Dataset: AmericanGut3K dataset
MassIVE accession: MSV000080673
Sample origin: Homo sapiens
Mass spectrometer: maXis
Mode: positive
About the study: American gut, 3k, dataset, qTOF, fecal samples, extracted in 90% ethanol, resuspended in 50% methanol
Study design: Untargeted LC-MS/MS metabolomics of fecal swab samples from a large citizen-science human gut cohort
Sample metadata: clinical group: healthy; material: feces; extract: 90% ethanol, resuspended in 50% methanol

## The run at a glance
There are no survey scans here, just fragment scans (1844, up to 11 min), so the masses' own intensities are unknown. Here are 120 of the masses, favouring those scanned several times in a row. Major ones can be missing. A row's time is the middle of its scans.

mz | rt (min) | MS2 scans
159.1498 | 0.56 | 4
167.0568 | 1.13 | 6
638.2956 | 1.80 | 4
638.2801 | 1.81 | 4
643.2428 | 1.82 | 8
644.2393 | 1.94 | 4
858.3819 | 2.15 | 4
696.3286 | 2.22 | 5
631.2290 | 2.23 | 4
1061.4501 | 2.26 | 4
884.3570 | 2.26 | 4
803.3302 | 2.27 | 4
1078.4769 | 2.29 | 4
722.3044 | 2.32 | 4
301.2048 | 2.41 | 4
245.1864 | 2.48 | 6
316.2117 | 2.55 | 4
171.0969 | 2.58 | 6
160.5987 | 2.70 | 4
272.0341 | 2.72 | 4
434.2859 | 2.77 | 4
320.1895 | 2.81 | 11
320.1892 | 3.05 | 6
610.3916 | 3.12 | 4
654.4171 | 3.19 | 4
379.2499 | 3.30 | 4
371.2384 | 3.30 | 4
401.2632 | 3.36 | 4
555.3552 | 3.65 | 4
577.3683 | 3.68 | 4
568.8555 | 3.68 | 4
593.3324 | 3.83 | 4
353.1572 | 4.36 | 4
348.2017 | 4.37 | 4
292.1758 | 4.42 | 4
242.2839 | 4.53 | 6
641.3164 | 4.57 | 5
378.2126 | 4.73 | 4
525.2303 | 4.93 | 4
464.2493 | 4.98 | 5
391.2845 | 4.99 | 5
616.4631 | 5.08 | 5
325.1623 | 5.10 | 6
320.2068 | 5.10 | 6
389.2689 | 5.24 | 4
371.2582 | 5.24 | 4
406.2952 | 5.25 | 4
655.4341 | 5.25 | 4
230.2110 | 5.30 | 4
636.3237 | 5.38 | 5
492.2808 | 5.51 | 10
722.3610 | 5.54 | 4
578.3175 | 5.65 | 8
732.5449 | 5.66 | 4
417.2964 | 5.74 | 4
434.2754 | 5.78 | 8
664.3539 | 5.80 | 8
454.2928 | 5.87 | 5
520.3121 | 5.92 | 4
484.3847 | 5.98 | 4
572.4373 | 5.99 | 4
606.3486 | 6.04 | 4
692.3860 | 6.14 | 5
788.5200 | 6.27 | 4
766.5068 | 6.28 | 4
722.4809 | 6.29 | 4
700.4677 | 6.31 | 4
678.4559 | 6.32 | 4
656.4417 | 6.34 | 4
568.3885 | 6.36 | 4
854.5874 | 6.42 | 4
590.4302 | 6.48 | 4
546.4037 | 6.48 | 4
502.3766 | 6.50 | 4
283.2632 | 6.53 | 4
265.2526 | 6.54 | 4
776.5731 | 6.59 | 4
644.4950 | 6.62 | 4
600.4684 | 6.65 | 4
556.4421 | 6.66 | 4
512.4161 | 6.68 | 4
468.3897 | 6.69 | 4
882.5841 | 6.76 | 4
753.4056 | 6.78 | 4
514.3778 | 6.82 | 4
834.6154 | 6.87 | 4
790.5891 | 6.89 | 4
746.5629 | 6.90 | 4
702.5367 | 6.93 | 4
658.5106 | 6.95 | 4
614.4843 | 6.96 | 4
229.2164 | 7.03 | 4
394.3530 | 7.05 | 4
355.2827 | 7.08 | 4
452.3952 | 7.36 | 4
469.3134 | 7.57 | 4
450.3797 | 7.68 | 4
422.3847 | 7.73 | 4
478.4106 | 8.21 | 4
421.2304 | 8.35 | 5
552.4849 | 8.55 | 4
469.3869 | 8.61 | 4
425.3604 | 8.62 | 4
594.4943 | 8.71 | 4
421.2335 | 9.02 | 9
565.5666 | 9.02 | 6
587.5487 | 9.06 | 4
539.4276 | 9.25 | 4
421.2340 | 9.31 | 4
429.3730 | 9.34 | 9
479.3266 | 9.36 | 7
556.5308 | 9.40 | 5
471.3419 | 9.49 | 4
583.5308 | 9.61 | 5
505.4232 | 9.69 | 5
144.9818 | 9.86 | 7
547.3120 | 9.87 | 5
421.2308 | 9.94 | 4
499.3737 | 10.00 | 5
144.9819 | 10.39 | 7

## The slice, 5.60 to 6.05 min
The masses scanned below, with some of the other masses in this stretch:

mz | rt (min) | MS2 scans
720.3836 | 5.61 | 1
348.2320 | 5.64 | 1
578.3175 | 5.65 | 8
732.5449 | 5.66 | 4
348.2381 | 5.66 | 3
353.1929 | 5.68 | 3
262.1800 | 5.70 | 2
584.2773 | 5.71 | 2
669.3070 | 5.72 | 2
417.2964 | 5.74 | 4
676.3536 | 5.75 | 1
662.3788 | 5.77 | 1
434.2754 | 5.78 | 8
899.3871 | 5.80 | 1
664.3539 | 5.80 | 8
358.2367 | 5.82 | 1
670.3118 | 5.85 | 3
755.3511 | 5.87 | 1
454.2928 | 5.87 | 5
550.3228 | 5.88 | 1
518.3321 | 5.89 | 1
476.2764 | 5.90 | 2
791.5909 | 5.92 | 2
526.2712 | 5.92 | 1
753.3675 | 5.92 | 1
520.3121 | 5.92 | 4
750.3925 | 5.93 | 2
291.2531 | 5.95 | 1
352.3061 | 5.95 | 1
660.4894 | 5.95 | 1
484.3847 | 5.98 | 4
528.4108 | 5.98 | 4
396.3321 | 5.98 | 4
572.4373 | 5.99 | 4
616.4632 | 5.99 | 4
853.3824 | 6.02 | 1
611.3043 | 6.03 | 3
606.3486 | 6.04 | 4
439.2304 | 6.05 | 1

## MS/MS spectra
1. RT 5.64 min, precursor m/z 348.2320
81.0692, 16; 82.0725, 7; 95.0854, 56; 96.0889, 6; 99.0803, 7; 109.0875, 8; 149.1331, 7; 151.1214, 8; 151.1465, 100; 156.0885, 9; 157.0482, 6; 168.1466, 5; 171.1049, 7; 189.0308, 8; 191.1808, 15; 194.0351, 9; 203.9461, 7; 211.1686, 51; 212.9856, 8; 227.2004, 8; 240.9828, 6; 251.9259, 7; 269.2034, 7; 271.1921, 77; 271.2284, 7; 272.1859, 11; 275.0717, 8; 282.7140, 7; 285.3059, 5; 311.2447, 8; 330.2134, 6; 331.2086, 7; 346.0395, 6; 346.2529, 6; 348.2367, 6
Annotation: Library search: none. Formula: undetermined. By mass alone: 149.1331 C11H17+, 95.0854 C7H11+, 81.0692 C6H9+.

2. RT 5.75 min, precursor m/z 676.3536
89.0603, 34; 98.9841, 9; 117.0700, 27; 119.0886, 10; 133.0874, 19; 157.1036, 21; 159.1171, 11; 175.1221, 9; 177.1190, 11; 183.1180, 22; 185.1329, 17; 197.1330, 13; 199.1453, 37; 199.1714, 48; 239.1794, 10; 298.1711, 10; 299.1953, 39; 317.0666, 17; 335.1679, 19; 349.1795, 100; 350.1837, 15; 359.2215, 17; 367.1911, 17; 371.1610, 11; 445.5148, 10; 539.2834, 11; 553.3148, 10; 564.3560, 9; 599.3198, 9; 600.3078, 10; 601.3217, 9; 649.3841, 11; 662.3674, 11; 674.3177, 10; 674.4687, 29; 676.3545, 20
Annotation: Best ion formula, uncertain: C32H54NO14+.
Assigned peaks:
  89.0603 = C4H9O2+
  117.0700 = C9H9+
  159.1171 = C12H15+
  185.1329 = C14H17+
  197.1330 = C15H17+
  239.1794 = C18H23+
  298.1711 = C23H22+•
  317.0666 = C16H13O7+
  335.1679 = C15H27O8+
  349.1795 = C23H25O3+
  359.2215 = C22H31O4+
  367.1911 = C23H27O4+
  371.1610 = C25H23O3+
  539.2834 = C28H43O10+
  601.3217 = C30H49O12+
  676.3545 = C32H54NO14+ (precursor)

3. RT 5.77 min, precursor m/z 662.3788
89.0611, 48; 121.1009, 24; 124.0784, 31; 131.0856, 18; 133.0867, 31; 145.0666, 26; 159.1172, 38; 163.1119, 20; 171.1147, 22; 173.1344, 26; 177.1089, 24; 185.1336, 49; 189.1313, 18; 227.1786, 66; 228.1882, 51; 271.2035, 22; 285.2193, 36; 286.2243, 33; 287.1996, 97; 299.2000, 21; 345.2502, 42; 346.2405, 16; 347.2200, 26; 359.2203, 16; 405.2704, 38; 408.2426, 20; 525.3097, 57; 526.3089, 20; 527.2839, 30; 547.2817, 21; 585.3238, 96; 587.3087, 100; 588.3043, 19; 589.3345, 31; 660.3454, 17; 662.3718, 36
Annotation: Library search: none. Formula: undetermined. By mass alone: 163.1119 C11H15O+, 159.1172 C12H15+, 131.0856 C10H11+, 121.1009 C9H13+.

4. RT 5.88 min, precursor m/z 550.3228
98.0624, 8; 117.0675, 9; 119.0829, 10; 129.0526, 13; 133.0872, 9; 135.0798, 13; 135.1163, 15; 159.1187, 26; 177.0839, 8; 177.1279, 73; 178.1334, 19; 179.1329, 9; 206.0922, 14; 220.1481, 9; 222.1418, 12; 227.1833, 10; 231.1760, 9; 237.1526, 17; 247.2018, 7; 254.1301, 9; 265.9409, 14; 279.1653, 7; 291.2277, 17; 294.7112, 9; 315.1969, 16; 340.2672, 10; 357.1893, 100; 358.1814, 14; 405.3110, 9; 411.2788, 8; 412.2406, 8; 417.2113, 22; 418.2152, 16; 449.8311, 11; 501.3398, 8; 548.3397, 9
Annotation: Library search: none. Formula: undetermined. By mass alone: 135.1163 C10H15+.

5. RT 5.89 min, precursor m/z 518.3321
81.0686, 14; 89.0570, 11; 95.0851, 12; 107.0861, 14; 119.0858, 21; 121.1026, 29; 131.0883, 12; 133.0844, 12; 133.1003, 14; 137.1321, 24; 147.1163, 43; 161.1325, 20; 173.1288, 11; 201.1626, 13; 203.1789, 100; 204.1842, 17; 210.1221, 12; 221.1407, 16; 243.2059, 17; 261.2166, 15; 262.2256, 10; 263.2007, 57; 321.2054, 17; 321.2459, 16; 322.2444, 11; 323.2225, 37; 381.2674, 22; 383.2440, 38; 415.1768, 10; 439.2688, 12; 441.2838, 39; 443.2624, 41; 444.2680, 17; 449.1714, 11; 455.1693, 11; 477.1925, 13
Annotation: Best ion formula, uncertain: C26H48NO9+. This ion alone may not settle the call.
Assigned peaks:
  95.0851 = C7H11+
  107.0861 = C8H11+
  119.0858 = C9H11+
  137.1321 = C10H17+
  147.1163 = C11H15+
  161.1325 = C12H17+
  201.1626 = C15H21+
  203.1789 = C15H23+
  221.1407 = C13H19NO2+•
  263.2007 = C17H27O2+
  321.2459 = C23H31N+•
  323.2225 = C19H31O4+
  381.2674 = C25H35NO2+•
  383.2440 = C21H35O6+
  439.2688 = C24H39O7+
  441.2838 = C24H41O7+
  443.2624 = C23H39O8+

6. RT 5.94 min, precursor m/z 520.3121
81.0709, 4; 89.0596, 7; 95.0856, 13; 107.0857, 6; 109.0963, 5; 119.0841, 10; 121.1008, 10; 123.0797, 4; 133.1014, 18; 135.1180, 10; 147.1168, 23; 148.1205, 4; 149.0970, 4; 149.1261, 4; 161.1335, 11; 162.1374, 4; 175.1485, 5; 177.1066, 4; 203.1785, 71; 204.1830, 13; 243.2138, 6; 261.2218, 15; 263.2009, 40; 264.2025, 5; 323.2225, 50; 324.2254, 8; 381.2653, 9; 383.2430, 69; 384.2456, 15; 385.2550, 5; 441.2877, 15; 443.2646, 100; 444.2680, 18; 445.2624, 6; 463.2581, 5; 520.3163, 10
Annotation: Best ion formula, uncertain: C25H46NO10+. A better scan would help confirm this.
Assigned peaks:
  89.0596 = C4H9O2+
  95.0856 = C7H11+
  107.0857 = C8H11+
  121.1008 = C9H13+
  123.0797 = C8H11O+
  147.1168 = C11H15+
  175.1485 = C13H19+
  203.1785 = C15H23+
  261.2218 = C18H29O+
  263.2009 = C17H27O2+
  323.2225 = C19H31O4+
  383.2430 = C21H35O6+
  443.2646 = C23H39O8+
  520.3163 = C25H46NO10+ (precursor)

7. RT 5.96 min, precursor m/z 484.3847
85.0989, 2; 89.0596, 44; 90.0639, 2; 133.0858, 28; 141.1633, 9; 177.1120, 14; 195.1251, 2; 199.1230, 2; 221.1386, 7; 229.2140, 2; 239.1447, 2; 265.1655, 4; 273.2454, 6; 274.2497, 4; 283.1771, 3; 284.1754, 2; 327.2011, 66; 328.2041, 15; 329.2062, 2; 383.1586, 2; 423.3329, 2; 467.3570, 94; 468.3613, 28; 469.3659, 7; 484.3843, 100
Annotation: Tentatively CCCCCCCCCCOCCOCCOCCOCCOCCOCCOCCO or a related isomer (C24H50O8, [M+NH4]+).
Assigned peaks:
  89.0596 = C4H9O2+
  141.1633 = C10H21+
  221.1386 = C10H21O5+
  265.1655 = C12H25O6+
  327.2011 = C14H31O8+
  467.3570 = C24H51O8+
  484.3843 = C24H54NO8+ (precursor)

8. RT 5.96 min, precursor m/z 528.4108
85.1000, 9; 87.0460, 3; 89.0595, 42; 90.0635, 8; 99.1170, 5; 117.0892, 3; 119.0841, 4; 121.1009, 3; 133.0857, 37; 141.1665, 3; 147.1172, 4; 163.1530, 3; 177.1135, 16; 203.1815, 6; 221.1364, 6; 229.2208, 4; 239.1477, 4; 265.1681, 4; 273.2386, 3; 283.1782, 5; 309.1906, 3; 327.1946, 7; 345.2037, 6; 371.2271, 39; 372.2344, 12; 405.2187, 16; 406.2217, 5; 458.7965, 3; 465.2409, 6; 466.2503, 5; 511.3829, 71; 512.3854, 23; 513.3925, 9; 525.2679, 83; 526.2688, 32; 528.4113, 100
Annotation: Likely formula C26H54O9 ([M+NH4]+, ion C26H58NO9+).
Assigned peaks:
  85.1000 = C6H13+
  89.0595 = C4H9O2+
  99.1170 = C7H15+
  121.1009 = C9H13+
  147.1172 = C11H15+
  221.1364 = C10H21O5+
  239.1477 = C10H23O6+
  371.2271 = C16H35O9+
  511.3829 = C26H55O9+
  528.4113 = C26H58NO9+ (precursor)
Structure candidates for C26H54O9 [M+NH4]+, most likely first:
  CCCCCCCCCCOCCOCCOCCOCCOCCOCCOCCOCCO (0.45)
  CC(C)CCCCCCCOCCOCCOCCOCCOCCOCCOCCOCCO (0.05)
  CCCCCC(CCC)COCCOCCOCCOCCOCCOCCOCCOCCO (0.04)
  other (0.46)

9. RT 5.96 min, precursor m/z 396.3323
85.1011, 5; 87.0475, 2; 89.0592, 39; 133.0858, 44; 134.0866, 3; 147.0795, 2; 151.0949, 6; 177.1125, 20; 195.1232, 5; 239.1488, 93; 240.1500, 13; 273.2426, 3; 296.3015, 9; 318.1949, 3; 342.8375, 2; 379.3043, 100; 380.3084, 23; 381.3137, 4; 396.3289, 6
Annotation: Tentatively 2-[2-[2-[2-(2-decoxyethoxy)ethoxy]ethoxy]ethoxy]ethanol, CCCCCCCCCCOCCOCCOCCOCCOCCO or a related isomer (C20H42O6, [M+NH4]+).
Assigned peaks:
  85.1011 = C6H13+
  89.0592 = C4H9O2+
  195.1232 = C8H19O5+
  239.1488 = C10H23O6+
  379.3043 = C20H43O6+
  396.3289 = C20H46NO6+ (precursor)

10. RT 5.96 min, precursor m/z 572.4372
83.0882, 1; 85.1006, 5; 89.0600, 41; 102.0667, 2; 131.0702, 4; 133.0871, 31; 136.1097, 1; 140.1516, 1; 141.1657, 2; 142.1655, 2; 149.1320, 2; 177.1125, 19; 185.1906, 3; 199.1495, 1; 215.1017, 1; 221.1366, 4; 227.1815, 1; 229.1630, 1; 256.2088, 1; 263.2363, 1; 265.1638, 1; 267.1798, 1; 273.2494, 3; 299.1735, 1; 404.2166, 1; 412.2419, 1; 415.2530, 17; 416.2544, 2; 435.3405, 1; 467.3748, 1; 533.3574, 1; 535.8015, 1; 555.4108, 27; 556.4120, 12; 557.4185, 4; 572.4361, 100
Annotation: Tentatively CCCCCCCCCCOCCOCCOCCOCCOCCOCCOCCOCCOCCO or a related isomer (C28H58O10, [M+NH4]+).
Assigned peaks:
  85.1006 = C6H13+
  89.0600 = C4H9O2+
  131.0702 = C6H11O3+
  185.1906 = C12H25O+
  221.1366 = C10H21O5+
  415.2530 = C18H39O10+
  555.4108 = C28H59O10+
  572.4361 = C28H62NO10+ (precursor)
Structure candidates for C28H58O10 [M+NH4]+, most likely first:
  CCCCCCCCCCOCCOCCOCCOCCOCCOCCOCCOCCOCCO (0.38)
  other (0.62)

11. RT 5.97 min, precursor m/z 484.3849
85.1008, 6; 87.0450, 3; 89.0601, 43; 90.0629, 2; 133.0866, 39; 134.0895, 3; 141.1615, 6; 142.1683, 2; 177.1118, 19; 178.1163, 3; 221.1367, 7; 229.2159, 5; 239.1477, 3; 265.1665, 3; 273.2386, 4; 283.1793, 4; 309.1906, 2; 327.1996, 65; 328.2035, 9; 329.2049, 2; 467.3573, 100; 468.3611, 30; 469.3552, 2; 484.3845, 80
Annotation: Tentatively CCCCCCCCCCOCCOCCOCCOCCOCCOCCOCCO or a related isomer (C24H50O8, [M+NH4]+). Likely class: Organooxygen compounds.
Assigned peaks:
  85.1008 = C6H13+
  89.0601 = C4H9O2+
  221.1367 = C10H21O5+
  229.2159 = C14H29O2+
  327.1996 = C14H31O8+
  467.3573 = C24H51O8+
  484.3845 = C24H54NO8+ (precursor)

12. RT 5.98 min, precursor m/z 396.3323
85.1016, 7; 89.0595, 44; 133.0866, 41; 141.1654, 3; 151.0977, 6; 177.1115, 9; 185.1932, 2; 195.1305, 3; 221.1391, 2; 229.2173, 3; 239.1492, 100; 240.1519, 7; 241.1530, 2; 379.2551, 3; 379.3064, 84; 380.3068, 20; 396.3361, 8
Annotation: Tentatively 2-[2-[2-[2-(2-decoxyethoxy)ethoxy]ethoxy]ethoxy]ethanol, CCCCCCCCCCOCCOCCOCCOCCOCCO or a related isomer (C20H42O6, [M+NH4]+).
Assigned peaks:
  85.1016 = C6H13+
  89.0595 = C4H9O2+
  239.1492 = C10H23O6+
  379.3064 = C20H43O6+

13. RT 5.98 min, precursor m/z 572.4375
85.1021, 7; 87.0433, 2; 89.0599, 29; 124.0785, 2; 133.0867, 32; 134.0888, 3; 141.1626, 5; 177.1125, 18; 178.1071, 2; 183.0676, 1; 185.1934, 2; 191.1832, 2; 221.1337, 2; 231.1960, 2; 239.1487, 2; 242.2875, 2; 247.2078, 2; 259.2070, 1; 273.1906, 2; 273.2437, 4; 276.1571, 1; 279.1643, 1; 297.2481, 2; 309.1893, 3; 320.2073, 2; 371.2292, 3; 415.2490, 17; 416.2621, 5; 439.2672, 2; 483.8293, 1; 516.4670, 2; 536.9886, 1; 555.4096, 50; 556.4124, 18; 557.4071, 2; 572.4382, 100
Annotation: Tentatively CCCCCCCCCCOCCOCCOCCOCCOCCOCCOCCOCCOCCO or a related isomer (C28H58O10, [M+NH4]+). Likely class: Organooxygen compounds.
Assigned peaks:
  87.0433 = C4H7O2+
  89.0599 = C4H9O2+
  141.1626 = C10H21+
  178.1071 = C7H16NO4+
  309.1893 = C14H29O7+
  555.4096 = C28H59O10+
  572.4382 = C28H62NO10+ (precursor)

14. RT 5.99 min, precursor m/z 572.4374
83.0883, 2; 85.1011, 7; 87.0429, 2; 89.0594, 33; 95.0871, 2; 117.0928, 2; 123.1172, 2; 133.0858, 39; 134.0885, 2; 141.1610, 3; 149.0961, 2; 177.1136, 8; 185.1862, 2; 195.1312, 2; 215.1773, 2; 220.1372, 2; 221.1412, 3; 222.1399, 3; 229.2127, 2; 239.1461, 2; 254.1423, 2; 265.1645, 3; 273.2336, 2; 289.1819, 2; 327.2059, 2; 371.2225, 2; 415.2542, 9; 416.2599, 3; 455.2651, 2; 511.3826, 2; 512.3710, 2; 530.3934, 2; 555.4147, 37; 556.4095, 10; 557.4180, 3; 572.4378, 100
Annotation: Tentatively CCCCCCCCCCOCCOCCOCCOCCOCCOCCOCCOCCOCCO or a related isomer (C28H58O10, [M+NH4]+).
Assigned peaks:
  85.1011 = C6H13+
  87.0429 = C4H7O2+
  89.0594 = C4H9O2+
  123.1172 = C9H15+
  149.0961 = C10H13O+
  265.1645 = C12H25O6+
  415.2542 = C18H39O10+
  511.3826 = C26H55O9+
  572.4378 = C28H62NO10+ (precursor)
Structure candidates for C28H58O10 [M+NH4]+, most likely first:
  CCCCCCCCCCOCCOCCOCCOCCOCCOCCOCCOCCOCCO (0.38)
  other (0.62)

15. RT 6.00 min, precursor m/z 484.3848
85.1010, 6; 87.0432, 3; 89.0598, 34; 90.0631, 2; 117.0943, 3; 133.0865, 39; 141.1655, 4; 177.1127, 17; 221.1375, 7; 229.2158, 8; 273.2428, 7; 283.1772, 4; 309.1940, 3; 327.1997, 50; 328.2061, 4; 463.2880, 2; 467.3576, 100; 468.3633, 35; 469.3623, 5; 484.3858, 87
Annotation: Tentatively CCCCCCCCCCOCCOCCOCCOCCOCCOCCOCCO or a related isomer (C24H50O8, [M+NH4]+).
Assigned peaks:
  85.1010 = C6H13+
  89.0598 = C4H9O2+
  221.1375 = C10H21O5+
  229.2158 = C14H29O2+
  327.1997 = C14H31O8+
  467.3576 = C24H51O8+
  484.3858 = C24H54NO8+ (precursor)

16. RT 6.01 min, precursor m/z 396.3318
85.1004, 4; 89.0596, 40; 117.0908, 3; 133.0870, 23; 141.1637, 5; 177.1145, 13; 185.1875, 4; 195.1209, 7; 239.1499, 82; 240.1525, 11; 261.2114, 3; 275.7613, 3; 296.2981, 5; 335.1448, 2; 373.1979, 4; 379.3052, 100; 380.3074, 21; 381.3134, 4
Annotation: Tentatively 2-[2-[2-[2-(2-decoxyethoxy)ethoxy]ethoxy]ethoxy]ethanol, CCCCCCCCCCOCCOCCOCCOCCOCCO or a related isomer (C20H42O6, [M+NH4]+).
Assigned peaks:
  85.1004 = C6H13+
  89.0596 = C4H9O2+
  141.1637 = C10H21+
  239.1499 = C10H23O6+
  379.3052 = C20H43O6+

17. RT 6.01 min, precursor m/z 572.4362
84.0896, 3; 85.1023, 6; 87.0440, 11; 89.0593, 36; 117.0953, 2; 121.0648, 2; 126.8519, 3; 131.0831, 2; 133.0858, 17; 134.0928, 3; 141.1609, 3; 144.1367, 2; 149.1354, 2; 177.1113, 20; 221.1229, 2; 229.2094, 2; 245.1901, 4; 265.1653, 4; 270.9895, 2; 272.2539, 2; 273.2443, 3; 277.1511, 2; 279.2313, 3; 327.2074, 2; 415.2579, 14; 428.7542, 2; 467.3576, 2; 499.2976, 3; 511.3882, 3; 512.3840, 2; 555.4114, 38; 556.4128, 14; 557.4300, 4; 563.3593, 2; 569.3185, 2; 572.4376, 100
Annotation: Best ion formula, uncertain: C28H62NO10+.
Assigned peaks:
  87.0440 = C4H7O2+
  89.0593 = C4H9O2+
  121.0648 = C8H9O+
  245.1901 = C17H25O+
  265.1653 = C12H25O6+
  279.2313 = C18H31O2+
  467.3576 = C24H51O8+
  555.4114 = C28H59O10+
  572.4376 = C28H62NO10+ (precursor)
Structure candidates for C28H58O10 [M+NH4]+, most likely first:
  CCCCCCCCCCOCCOCCOCCOCCOCCOCCOCCOCCOCCO (0.19)
  OCCOCCOCCOCCOCCCCCCCCCCCCOCCOCCOCCOCCO (0.03)
  other (0.78)

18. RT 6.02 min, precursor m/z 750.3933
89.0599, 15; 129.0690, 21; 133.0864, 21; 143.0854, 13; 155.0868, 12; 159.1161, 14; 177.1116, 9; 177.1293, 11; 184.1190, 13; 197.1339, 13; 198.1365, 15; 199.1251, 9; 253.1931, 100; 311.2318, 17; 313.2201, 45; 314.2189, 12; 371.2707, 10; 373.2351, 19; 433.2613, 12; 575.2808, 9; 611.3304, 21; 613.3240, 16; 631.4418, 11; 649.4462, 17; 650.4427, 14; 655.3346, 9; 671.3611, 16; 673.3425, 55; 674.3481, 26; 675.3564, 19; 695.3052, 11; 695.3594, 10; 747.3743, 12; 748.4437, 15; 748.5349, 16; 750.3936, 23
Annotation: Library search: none. Formula: undetermined. By mass alone: 159.1161 C12H15+, 143.0854 C11H11+, 129.0690 C10H9+, 89.0599 C4H9O2+.

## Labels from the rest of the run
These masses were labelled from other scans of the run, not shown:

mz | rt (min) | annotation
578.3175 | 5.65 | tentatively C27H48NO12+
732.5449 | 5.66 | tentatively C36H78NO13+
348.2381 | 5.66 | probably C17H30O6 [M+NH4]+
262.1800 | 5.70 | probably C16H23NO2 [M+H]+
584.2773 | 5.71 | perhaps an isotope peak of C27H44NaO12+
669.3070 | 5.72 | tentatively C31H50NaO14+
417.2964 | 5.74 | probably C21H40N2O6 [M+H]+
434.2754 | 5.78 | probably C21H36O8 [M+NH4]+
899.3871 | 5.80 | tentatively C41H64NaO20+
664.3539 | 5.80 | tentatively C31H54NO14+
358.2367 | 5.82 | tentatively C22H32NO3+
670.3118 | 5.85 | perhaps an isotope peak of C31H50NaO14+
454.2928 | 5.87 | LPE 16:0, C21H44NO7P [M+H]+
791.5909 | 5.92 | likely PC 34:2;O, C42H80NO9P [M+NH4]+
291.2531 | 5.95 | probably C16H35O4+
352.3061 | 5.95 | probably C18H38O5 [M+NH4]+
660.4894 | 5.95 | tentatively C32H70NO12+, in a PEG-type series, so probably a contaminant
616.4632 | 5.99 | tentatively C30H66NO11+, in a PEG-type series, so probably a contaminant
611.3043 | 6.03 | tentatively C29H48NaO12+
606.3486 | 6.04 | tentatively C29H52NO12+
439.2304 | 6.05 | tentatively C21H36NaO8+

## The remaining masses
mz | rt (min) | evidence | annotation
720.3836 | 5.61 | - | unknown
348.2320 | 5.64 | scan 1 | unknown
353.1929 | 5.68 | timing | probably [M+Na]+ of the molecule that gives 348.2381 (C17H30O6)
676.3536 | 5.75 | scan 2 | tentatively C32H54NO14+
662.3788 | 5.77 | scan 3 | unknown
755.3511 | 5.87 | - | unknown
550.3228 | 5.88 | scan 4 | unknown
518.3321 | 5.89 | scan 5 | tentatively C26H48NO9+
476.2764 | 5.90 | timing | probably [M+Na]+ of the molecule that gives 454.2928 (LPE 16:0)
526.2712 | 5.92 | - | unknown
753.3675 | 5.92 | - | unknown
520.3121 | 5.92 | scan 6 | tentatively C25H46NO10+
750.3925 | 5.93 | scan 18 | unknown
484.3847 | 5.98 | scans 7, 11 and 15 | tentatively CCCCCCCCCCOCCOCCOCCOCCOCCOCCOCCO or an isomer, C24H50O8 [M+NH4]+, usually a lab contaminant
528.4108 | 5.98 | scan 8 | probably C26H54O9 [M+NH4]+, in a PEG-type series, so probably a contaminant
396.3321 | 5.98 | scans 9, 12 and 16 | tentatively 2-[2-[2-[2-(2-decoxyethoxy)ethoxy]ethoxy]ethoxy]ethanol or an isomer, C20H42O6 [M+NH4]+, usually a lab contaminant
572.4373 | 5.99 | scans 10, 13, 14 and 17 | tentatively CCCCCCCCCCOCCOCCOCCOCCOCCOCCOCCOCCOCCO or an isomer, C28H58O10 [M+NH4]+, usually a lab contaminant
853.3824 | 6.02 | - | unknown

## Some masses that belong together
- At 5.66 min, 2 masses probably come from one molecule, C17H30O6: 348.2381 [M+NH4]+ and 353.1929 [M+Na]+.
- At 5.87 min, 2 masses probably come from one molecule, LPE 16:0 (C21H44NO7P): 454.2928 [M+H]+ and 476.2764 [M+Na]+.